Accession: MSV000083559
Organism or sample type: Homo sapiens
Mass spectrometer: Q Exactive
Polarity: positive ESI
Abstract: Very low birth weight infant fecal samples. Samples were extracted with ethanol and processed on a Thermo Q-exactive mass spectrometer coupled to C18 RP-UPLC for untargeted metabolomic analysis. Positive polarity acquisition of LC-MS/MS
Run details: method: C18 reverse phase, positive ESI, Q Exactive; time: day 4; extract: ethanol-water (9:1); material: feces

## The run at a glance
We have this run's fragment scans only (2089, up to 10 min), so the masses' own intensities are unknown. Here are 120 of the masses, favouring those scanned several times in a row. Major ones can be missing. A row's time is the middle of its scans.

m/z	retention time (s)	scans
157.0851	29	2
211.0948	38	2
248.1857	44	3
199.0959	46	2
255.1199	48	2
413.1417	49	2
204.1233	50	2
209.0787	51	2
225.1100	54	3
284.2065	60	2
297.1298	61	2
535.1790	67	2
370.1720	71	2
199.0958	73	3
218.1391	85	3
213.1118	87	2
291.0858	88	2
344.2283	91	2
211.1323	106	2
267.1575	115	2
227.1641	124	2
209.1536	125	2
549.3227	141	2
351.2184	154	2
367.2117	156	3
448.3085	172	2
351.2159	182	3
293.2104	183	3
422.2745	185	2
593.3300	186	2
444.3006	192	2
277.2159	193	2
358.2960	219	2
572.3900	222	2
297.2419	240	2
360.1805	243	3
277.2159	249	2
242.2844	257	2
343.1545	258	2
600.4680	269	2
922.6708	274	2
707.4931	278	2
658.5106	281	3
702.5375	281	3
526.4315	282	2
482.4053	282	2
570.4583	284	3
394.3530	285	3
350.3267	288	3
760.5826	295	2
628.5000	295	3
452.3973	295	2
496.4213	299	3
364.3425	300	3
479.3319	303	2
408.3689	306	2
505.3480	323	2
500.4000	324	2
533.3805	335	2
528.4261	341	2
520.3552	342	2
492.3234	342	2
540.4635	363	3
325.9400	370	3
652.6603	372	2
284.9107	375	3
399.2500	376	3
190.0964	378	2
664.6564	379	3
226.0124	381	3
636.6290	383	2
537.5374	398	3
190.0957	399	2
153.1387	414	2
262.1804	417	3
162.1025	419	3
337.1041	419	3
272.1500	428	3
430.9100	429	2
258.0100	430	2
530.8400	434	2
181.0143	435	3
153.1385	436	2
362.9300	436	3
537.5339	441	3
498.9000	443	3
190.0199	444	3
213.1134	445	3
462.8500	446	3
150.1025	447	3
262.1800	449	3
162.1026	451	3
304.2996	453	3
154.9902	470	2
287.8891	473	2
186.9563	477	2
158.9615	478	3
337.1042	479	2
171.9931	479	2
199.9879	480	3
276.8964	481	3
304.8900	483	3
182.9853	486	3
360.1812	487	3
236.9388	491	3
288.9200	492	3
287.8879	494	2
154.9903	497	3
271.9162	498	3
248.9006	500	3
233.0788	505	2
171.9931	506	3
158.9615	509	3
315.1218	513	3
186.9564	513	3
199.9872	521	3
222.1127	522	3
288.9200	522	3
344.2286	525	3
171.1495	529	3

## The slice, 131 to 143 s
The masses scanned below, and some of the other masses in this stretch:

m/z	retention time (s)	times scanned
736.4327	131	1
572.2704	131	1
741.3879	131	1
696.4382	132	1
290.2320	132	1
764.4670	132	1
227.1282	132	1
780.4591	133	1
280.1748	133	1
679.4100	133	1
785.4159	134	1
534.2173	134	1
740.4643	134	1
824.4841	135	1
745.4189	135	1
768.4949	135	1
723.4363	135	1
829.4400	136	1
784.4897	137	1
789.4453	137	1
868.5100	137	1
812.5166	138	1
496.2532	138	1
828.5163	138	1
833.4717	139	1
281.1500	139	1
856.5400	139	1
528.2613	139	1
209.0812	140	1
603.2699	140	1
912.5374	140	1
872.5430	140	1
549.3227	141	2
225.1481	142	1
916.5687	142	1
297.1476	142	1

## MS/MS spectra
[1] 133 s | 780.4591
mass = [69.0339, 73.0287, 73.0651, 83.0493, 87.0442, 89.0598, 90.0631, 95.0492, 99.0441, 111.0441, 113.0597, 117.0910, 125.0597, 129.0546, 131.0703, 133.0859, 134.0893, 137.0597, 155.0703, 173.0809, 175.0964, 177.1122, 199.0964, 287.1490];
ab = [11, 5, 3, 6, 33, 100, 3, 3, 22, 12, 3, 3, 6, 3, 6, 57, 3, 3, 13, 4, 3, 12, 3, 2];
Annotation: Low-mass fragments fit 89.0598 C4H9O2+, 87.0442 C4H7O2+. Commonly read as 89.0598 (polyethylene glycol unit), though other structures fit. No confident formula. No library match.

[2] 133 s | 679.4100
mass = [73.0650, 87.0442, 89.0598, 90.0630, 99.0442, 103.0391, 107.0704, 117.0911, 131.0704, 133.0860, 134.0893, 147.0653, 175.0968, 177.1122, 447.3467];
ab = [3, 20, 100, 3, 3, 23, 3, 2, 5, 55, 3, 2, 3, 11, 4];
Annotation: [M+H]+ of C30H62O16, probably HO-PEG15-OH, OCCOCCOCCOCCOCCOCCOCCOCCOCCOCCOCCOCCOCCOCCOCCO. Class: Organooxygen compounds.
Ranked candidates for C30H62O16 [M+H]+:
  0.86 HO-PEG15-OH, OCCOCCOCCOCCOCCOCCOCCOCCOCCOCCOCCOCCOCCOCCOCCO
  0.14 other
Fragment ions:
  177.1122 C8H17O4+ (piece *CCOCCOCCOCCO)
  133.0860 C6H13O3+ (piece *CCOCCOCCO)
  131.0704 C6H11O3+
  103.0391 C4H7O3+
  89.0598 C4H9O2+ (piece *CCOCCO)
  87.0442 C4H7O2+

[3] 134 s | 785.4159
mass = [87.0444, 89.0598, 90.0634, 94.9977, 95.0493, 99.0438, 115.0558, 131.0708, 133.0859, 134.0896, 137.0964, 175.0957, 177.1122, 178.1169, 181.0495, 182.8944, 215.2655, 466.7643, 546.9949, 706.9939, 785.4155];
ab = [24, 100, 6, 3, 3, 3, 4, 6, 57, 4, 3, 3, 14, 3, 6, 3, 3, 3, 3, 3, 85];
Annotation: Low-mass fragments fit 131.0708 C6H11O3+, 89.0598 C4H9O2+, 87.0444 C4H7O2+. Commonly read as 89.0598 (polyethylene glycol unit), though other structures fit. No confident formula. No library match.

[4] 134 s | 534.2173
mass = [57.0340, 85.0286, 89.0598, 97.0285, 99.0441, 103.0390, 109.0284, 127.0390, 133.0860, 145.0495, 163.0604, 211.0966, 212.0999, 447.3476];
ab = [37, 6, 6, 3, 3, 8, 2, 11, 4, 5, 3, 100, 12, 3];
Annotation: Likely formula C23H32O13 ([M+NH4]+, ion C23H36NO13+).
Fragment ions:
  211.0966 C11H15O4+
  145.0495 C6H9O4+
  127.0390 C6H7O3+
  103.0390 C4H7O3+
  89.0598 C4H9O2+
  85.0286 C4H5O2+
  57.0340 C3H5O+

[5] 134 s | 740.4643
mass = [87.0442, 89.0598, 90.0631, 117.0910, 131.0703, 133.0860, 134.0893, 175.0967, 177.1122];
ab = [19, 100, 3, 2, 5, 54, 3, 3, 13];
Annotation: [M+NH4]+ of C32H66O17, probably HO-PEG16-OH, OCCOCCOCCOCCOCCOCCOCCOCCOCCOCCOCCOCCOCCOCCOCCOCCO.
Ranked candidates for C32H66O17 [M+NH4]+:
  0.84 HO-PEG16-OH, OCCOCCOCCOCCOCCOCCOCCOCCOCCOCCOCCOCCOCCOCCOCCOCCO
  0.16 other
Fragment ions:
  177.1122 C8H17O4+ (piece *CCOCCOCCOCCO)
  133.0860 C6H13O3+ (piece *CCOCCOCCO)
  131.0703 C6H11O3+
  89.0598 C4H9O2+ (piece *CCOCCO)
  87.0442 C4H7O2+

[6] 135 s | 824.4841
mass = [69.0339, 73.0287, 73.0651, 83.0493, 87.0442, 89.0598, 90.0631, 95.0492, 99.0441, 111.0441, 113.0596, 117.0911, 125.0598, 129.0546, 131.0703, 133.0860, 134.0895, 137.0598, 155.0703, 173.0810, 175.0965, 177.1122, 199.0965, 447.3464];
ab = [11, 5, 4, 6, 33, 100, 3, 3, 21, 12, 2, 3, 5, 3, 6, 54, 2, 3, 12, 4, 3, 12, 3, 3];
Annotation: Tentative composition C36H74NO19+.
Ranked candidates for C36H70O19 [M+NH4]+:
  0.09 OCCOCCOCCOCCOCCOCCOCCOCCOC1COC2C(OCCOCCOCCOCCOCCOCCOCCO)COC12 (in silico)
  0.03 OCCOCCOCCOCCOCCOCCOCCOCCOCCOC1COC2C(OCCOCCOCCOCCOCCOCCO)COC12 (in silico)
  0.88 other
Fragment ions:
  177.1122 C8H17O4+
  155.0703 C8H11O3+
  133.0860 C6H13O3+
  131.0703 C6H11O3+
  125.0598 C7H9O2+
  111.0441 C6H7O2+
  99.0441 C5H7O2+
  89.0598 C4H9O2+
  87.0442 C4H7O2+
  83.0493 C5H7O+
  73.0287 C3H5O2+
  69.0339 C4H5O+

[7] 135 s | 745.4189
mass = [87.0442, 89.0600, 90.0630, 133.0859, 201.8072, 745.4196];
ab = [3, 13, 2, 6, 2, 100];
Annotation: Elutes with scan 5, and the two masses fit one molecule, C32H66O17, as [M+NH4]+ there and [M+Na]+ here. [M+Na]+ of C32H66O17; best candidate, uncertain: HO-PEG16-OH, OCCOCCOCCOCCOCCOCCOCCOCCOCCOCCOCCOCCOCCOCCOCCOCCO. Class: Organooxygen compounds.
Ranked candidates for C32H66O17 [M+Na]+:
  0.61 HO-PEG16-OH, OCCOCCOCCOCCOCCOCCOCCOCCOCCOCCOCCOCCOCCOCCOCCOCCO
  0.05 CCOC(O)COCCOCCOCCOCCOCCOCCOCCOCCOCCOCCOCCOCCOCCOCCO
  0.34 other
Fragment ions:
  745.4196 C32H66NaO17+ (precursor)
  133.0859 C6H13O3+
  89.0600 C4H9O2+
  87.0442 C4H7O2+

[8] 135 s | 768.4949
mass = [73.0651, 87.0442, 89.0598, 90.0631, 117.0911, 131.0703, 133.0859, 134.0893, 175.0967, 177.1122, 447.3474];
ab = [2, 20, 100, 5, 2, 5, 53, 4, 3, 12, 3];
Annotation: Likely formula C34H70O17 ([M+NH4]+, ion C34H74NO17+). Class: Organooxygen compounds.
Ranked candidates for C34H70O17 [M+NH4]+:
  0.14 CCOCCOCCOCCOCCOCCOCCOCCOCCOCCOCCOCCOCCOCCOCCOCCOCCO (in silico)
  0.86 other
Fragment ions:
  177.1122 C8H17O4+
  133.0859 C6H13O3+
  131.0703 C6H11O3+
  89.0598 C4H9O2+
  87.0442 C4H7O2+

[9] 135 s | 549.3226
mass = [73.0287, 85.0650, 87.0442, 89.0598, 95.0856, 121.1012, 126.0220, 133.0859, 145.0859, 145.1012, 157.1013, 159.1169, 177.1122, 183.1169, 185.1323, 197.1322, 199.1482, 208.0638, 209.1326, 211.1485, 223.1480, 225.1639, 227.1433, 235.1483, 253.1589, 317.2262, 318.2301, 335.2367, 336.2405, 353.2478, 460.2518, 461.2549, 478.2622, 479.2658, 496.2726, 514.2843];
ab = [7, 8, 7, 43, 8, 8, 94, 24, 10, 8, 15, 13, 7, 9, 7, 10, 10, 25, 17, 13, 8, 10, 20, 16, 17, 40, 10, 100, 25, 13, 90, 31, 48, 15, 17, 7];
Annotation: Low-mass fragments fit 159.1169 C12H15+, 157.1013 C12H13+, 145.1012 C11H13+, 95.0856 C7H11+, 89.0598 C4H9O2+, 87.0442 C4H7O2+, 73.0287 C3H5O2+. Commonly read as 89.0598 (polyethylene glycol unit), though other structures fit. No confident formula. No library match.

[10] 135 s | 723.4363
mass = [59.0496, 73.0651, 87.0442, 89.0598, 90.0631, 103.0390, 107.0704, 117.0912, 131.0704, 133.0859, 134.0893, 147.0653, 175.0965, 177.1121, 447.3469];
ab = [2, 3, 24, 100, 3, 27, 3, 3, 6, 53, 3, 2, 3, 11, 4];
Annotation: Comes out with scan 5, and together they fit one molecule, C32H66O17, as [M+NH4]+ there and [M+H]+ here. HO-PEG16-OH, OCCOCCOCCOCCOCCOCCOCCOCCOCCOCCOCCOCCOCCOCCOCCOCCO; C32H66O17, [M+H]+. No standard was run. Class: Organooxygen compounds.
Ranked candidates for C32H66O17 [M+H]+:
  0.93 HO-PEG16-OH, OCCOCCOCCOCCOCCOCCOCCOCCOCCOCCOCCOCCOCCOCCOCCOCCO
  0.07 other
Fragment ions:
  177.1121 C8H17O4+ (piece *CCOCCOCCOCCO)
  133.0859 C6H13O3+ (piece *CCOCCOCCO)
  131.0704 C6H11O3+
  103.0390 C4H7O3+
  89.0598 C4H9O2+ (piece *CCOCCO)
  87.0442 C4H7O2+

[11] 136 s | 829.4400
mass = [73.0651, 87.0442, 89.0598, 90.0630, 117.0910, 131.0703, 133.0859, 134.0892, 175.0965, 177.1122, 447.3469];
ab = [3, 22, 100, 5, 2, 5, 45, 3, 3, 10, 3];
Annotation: Low-mass fragments fit 89.0598 C4H9O2+, 87.0442 C4H7O2+. Commonly read as 89.0598 (polyethylene glycol unit), though other structures fit. No confident formula. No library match.

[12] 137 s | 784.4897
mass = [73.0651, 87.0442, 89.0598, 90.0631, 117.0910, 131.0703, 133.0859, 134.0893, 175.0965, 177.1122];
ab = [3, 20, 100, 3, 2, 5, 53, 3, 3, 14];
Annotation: [M+NH4]+ of C34H70O18, probably HO-PEG17-OH, OCCOCCOCCOCCOCCOCCOCCOCCOCCOCCOCCOCCOCCOCCOCCOCCOCCO.
Ranked candidates for C34H70O18 [M+NH4]+:
  0.87 HO-PEG17-OH, OCCOCCOCCOCCOCCOCCOCCOCCOCCOCCOCCOCCOCCOCCOCCOCCOCCO
  0.13 other
Fragment ions:
  177.1122 C8H17O4+ (piece *CCOCCOCCOCCO)
  133.0859 C6H13O3+ (piece *CCOCCOCCO)
  131.0703 C6H11O3+
  89.0598 C4H9O2+ (piece *CCOCCO)
  87.0442 C4H7O2+

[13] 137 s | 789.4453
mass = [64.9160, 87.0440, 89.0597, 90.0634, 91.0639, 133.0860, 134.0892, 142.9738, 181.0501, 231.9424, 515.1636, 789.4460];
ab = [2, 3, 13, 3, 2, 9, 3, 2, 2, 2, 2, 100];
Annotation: Elutes with scan 12, and the two masses fit one molecule, C34H70O18, as [M+NH4]+ there and [M+Na]+ here. [M+Na]+ of C34H70O18, probably HO-PEG17-OH, OCCOCCOCCOCCOCCOCCOCCOCCOCCOCCOCCOCCOCCOCCOCCOCCOCCO. Class: Organooxygen compounds. Another ion of the same compound would help confirm this.
Fragment ions:
  789.4460 C34H70NaO18+ (precursor)
  181.0501 C9H9O4+
  133.0860 C6H13O3+ (piece *CCOCCOCCO)
  89.0597 C4H9O2+ (piece *CCOCCO)
  87.0440 C4H7O2+

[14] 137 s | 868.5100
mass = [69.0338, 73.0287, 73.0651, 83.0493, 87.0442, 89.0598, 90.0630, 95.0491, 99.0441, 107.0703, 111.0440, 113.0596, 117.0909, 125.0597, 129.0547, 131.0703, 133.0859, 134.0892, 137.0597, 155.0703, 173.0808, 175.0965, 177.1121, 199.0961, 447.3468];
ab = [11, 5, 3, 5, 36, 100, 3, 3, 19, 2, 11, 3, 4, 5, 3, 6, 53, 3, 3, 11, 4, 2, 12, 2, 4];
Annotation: Low-mass fragments fit 89.0598 C4H9O2+, 87.0442 C4H7O2+. Commonly read as 89.0598 (polyethylene glycol unit), though other structures fit. No confident formula. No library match.

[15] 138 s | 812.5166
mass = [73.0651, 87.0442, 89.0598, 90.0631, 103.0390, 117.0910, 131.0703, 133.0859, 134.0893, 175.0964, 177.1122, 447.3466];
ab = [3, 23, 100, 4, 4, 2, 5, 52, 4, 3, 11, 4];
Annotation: Likely formula C36H74O18 ([M+NH4]+, ion C36H78NO18+). A better scan would help confirm this.
Ranked candidates for C36H74O18 [M+NH4]+:
  0.26 CCC(COCCOCCOCCOCCOCCO)(COCCOCCOCCOCCOCCO)COCCOCCOCCOCCOCCO
  0.03 CCC(COCCOCCOCCOCCO)(COCCOCCOCCOCCO)COCCOCCOCCOCCOCCOCCOCCO (in silico)
  0.03 CCC(CO)(COCCOCCOCCOCCOCCOCCOCCO)COCCOCCOCCOCCOCCOCCOCCOCCO (in silico)
  0.68 other
Fragment ions:
  177.1122 C8H17O4+
  133.0859 C6H13O3+
  131.0703 C6H11O3+
  103.0390 C4H7O3+
  89.0598 C4H9O2+
  87.0442 C4H7O2+

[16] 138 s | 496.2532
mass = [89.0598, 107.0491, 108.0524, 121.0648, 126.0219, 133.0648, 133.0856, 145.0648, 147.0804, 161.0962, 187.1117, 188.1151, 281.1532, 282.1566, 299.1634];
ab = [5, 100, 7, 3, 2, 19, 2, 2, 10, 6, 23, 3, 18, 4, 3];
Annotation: [M+NH4]+ of C25H34O9; a weak lead is OCC1OC(OC(CCc2ccc(O)cc2)CC(O)CCc2ccc(O)cc2)C(O)C(O)C1O or something close to it.
Fragment ions:
  187.1117 C13H15O+
  161.0962 C11H13O+
  147.0804 C10H11O+
  133.0648 C9H9O+
  107.0491 C7H7O+
  89.0598 C4H9O2+

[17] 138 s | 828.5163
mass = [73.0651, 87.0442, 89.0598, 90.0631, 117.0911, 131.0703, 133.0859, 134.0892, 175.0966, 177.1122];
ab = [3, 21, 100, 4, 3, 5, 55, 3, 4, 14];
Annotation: [M+NH4]+ of C36H74O19, probably OCCOCCOCCOCCOCCOCCOCCOCCOCCOCCOCCOCCOCCOCCOCCOCCOCCOCCO.
Ranked candidates for C36H74O19 [M+NH4]+:
  0.70 OCCOCCOCCOCCOCCOCCOCCOCCOCCOCCOCCOCCOCCOCCOCCOCCOCCOCCO
  0.30 other
Fragment ions:
  177.1122 C8H17O4+ (piece *CCOCCOCCOCCO)
  133.0859 C6H13O3+ (piece *CCOCCOCCO)
  131.0703 C6H11O3+
  89.0598 C4H9O2+ (piece *CCOCCO)
  87.0442 C4H7O2+

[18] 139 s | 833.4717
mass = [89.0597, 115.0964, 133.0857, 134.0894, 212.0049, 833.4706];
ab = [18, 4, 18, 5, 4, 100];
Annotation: Comes out with scan 17, and the two masses fit one molecule, C36H74O19, as [M+NH4]+ there and [M+Na]+ here. [M+Na]+ of C36H74O19; best candidate, uncertain: OCCOCCOCCOCCOCCOCCOCCOCCOCCOCCOCCOCCOCCOCCOCCOCCOCCOCCO. Class: Organooxygen compounds. Another ion of the same compound would help confirm this.
Fragment ions:
  833.4706 C36H74NaO19+ (precursor)
  133.0857 C6H13O3+
  89.0597 C4H9O2+

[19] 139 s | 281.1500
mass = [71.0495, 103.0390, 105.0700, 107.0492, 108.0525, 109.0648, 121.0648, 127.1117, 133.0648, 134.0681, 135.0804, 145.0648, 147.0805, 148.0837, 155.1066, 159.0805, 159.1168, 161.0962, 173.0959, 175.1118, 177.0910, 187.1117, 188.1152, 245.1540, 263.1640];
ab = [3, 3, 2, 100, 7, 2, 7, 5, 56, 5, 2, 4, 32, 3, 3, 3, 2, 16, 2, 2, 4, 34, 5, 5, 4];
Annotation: Tentative formulas, best first: C14H21N2O4+ 0.52. Top candidate: [M+H]+ of C14H20N2O4. Assuming C14H21N2O4+: fragments: 187.1117 C13H15O+, 161.0962 C11H13O+, 147.0805 C10H11O+, 145.0648 C10H9O+, 133.0648 C9H9O+, 127.1117 C8H15O+, 121.0648 C8H9O+, 107.0492 C7H7O+. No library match.

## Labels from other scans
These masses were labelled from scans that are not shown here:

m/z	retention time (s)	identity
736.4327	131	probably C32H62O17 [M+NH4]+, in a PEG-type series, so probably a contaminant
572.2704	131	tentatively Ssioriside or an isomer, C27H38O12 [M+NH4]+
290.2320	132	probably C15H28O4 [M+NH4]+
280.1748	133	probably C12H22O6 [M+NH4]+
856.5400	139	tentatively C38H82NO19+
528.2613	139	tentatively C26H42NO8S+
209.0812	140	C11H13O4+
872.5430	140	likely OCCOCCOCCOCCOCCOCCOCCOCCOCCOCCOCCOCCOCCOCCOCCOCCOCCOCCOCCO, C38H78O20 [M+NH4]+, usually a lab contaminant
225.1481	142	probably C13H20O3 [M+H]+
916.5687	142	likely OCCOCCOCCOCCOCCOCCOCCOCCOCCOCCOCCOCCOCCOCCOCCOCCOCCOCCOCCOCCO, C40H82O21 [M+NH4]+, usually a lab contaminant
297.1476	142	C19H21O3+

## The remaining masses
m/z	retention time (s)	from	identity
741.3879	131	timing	probably [M+Na]+ of the molecule that gives 736.4327 (C32H62O17), in a PEG-type series, so probably a contaminant
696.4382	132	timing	probably [M+NH4]+ of the molecule that gives 679.4100 (likely HO-PEG15-OH), usually a lab contaminant
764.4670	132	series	likely a PEG-type polymer or detergent, one of a series with steps of C2H4O
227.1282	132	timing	probably [M+H-2H2O]+ of the molecule that gives 280.1748 (C12H22O6)
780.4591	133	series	likely a PEG-type polymer or detergent, one of a series with steps of C2H4O
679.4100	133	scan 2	likely HO-PEG15-OH, C30H62O16 [M+H]+, usually a lab contaminant
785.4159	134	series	likely a PEG-type polymer or detergent, one of a series with steps of C2H4O
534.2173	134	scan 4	probably C23H32O13 [M+NH4]+
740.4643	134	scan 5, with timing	probably [M+NH4]+ of the molecule that gives 723.4363 (HO-PEG16-OH), usually a lab contaminant
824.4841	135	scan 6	tentatively C36H74NO19+, in a PEG-type series, so probably a contaminant
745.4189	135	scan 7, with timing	probably [M+Na]+ of the molecule that gives 723.4363 (HO-PEG16-OH), usually a lab contaminant
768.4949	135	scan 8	probably C34H70O17 [M+NH4]+
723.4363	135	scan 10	HO-PEG16-OH, C32H66O17 [M+H]+, usually a lab contaminant
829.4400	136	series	likely a PEG-type polymer or detergent, one of a series with steps of C2H4O
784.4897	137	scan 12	likely HO-PEG17-OH, C34H70O18 [M+NH4]+, usually a lab contaminant
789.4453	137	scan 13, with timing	probably [M+Na]+ of the molecule that gives 784.4897 (likely HO-PEG17-OH), usually a lab contaminant
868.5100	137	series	likely a PEG-type polymer or detergent, one of a series with steps of C2H4O
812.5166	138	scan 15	probably C36H74O18 [M+NH4]+
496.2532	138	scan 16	tentatively OCC1OC(OC(CCc2ccc(O)cc2)CC(O)CCc2ccc(O)cc2)C(O)C(O)C1O or an isomer, C25H34O9 [M+NH4]+
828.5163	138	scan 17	likely OCCOCCOCCOCCOCCOCCOCCOCCOCCOCCOCCOCCOCCOCCOCCOCCOCCOCCO, C36H74O19 [M+NH4]+, usually a lab contaminant
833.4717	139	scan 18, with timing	probably [M+Na]+ of the molecule that gives 828.5163 (C36H74O19), usually a lab contaminant
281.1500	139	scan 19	not assigned
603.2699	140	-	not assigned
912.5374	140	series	likely a PEG-type polymer or detergent, one of a series with steps of C2H4O
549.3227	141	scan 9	not assigned

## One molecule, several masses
- At 131 s, 2 masses probably come from one molecule, C32H62O17, in a PEG-type series, so probably a contaminant: 736.4327 [M+NH4]+ and 741.3879 [M+Na]+.
- At 133 s, 2 masses probably come from one molecule, C12H22O6: 280.1748 [M+NH4]+ and 227.1282 [M+H-2H2O]+.
- At 133 s, 2 masses probably come from one molecule, likely HO-PEG15-OH (C30H62O16), usually a lab contaminant: 679.4100 [M+H]+ and 696.4382 [M+NH4]+.
- At 135 s, 3 masses probably come from one molecule, HO-PEG16-OH (C32H66O17), usually a lab contaminant: 723.4363 [M+H]+, 745.4189 [M+Na]+ and 740.4643 [M+NH4]+.
- At 137 s, 2 masses probably come from one molecule, likely HO-PEG17-OH (C34H70O18), usually a lab contaminant: 784.4897 [M+NH4]+ and 789.4453 [M+Na]+.
- At 138 s, 2 masses probably come from one molecule, likely OCCOCCOCCOCCOCCOCCOCCOCCOCCOCCOCCOCCOCCOCCOCCOCCOCCOCCO (C36H74O19), usually a lab contaminant: 828.5163 [M+NH4]+ and 833.4717 [M+Na]+.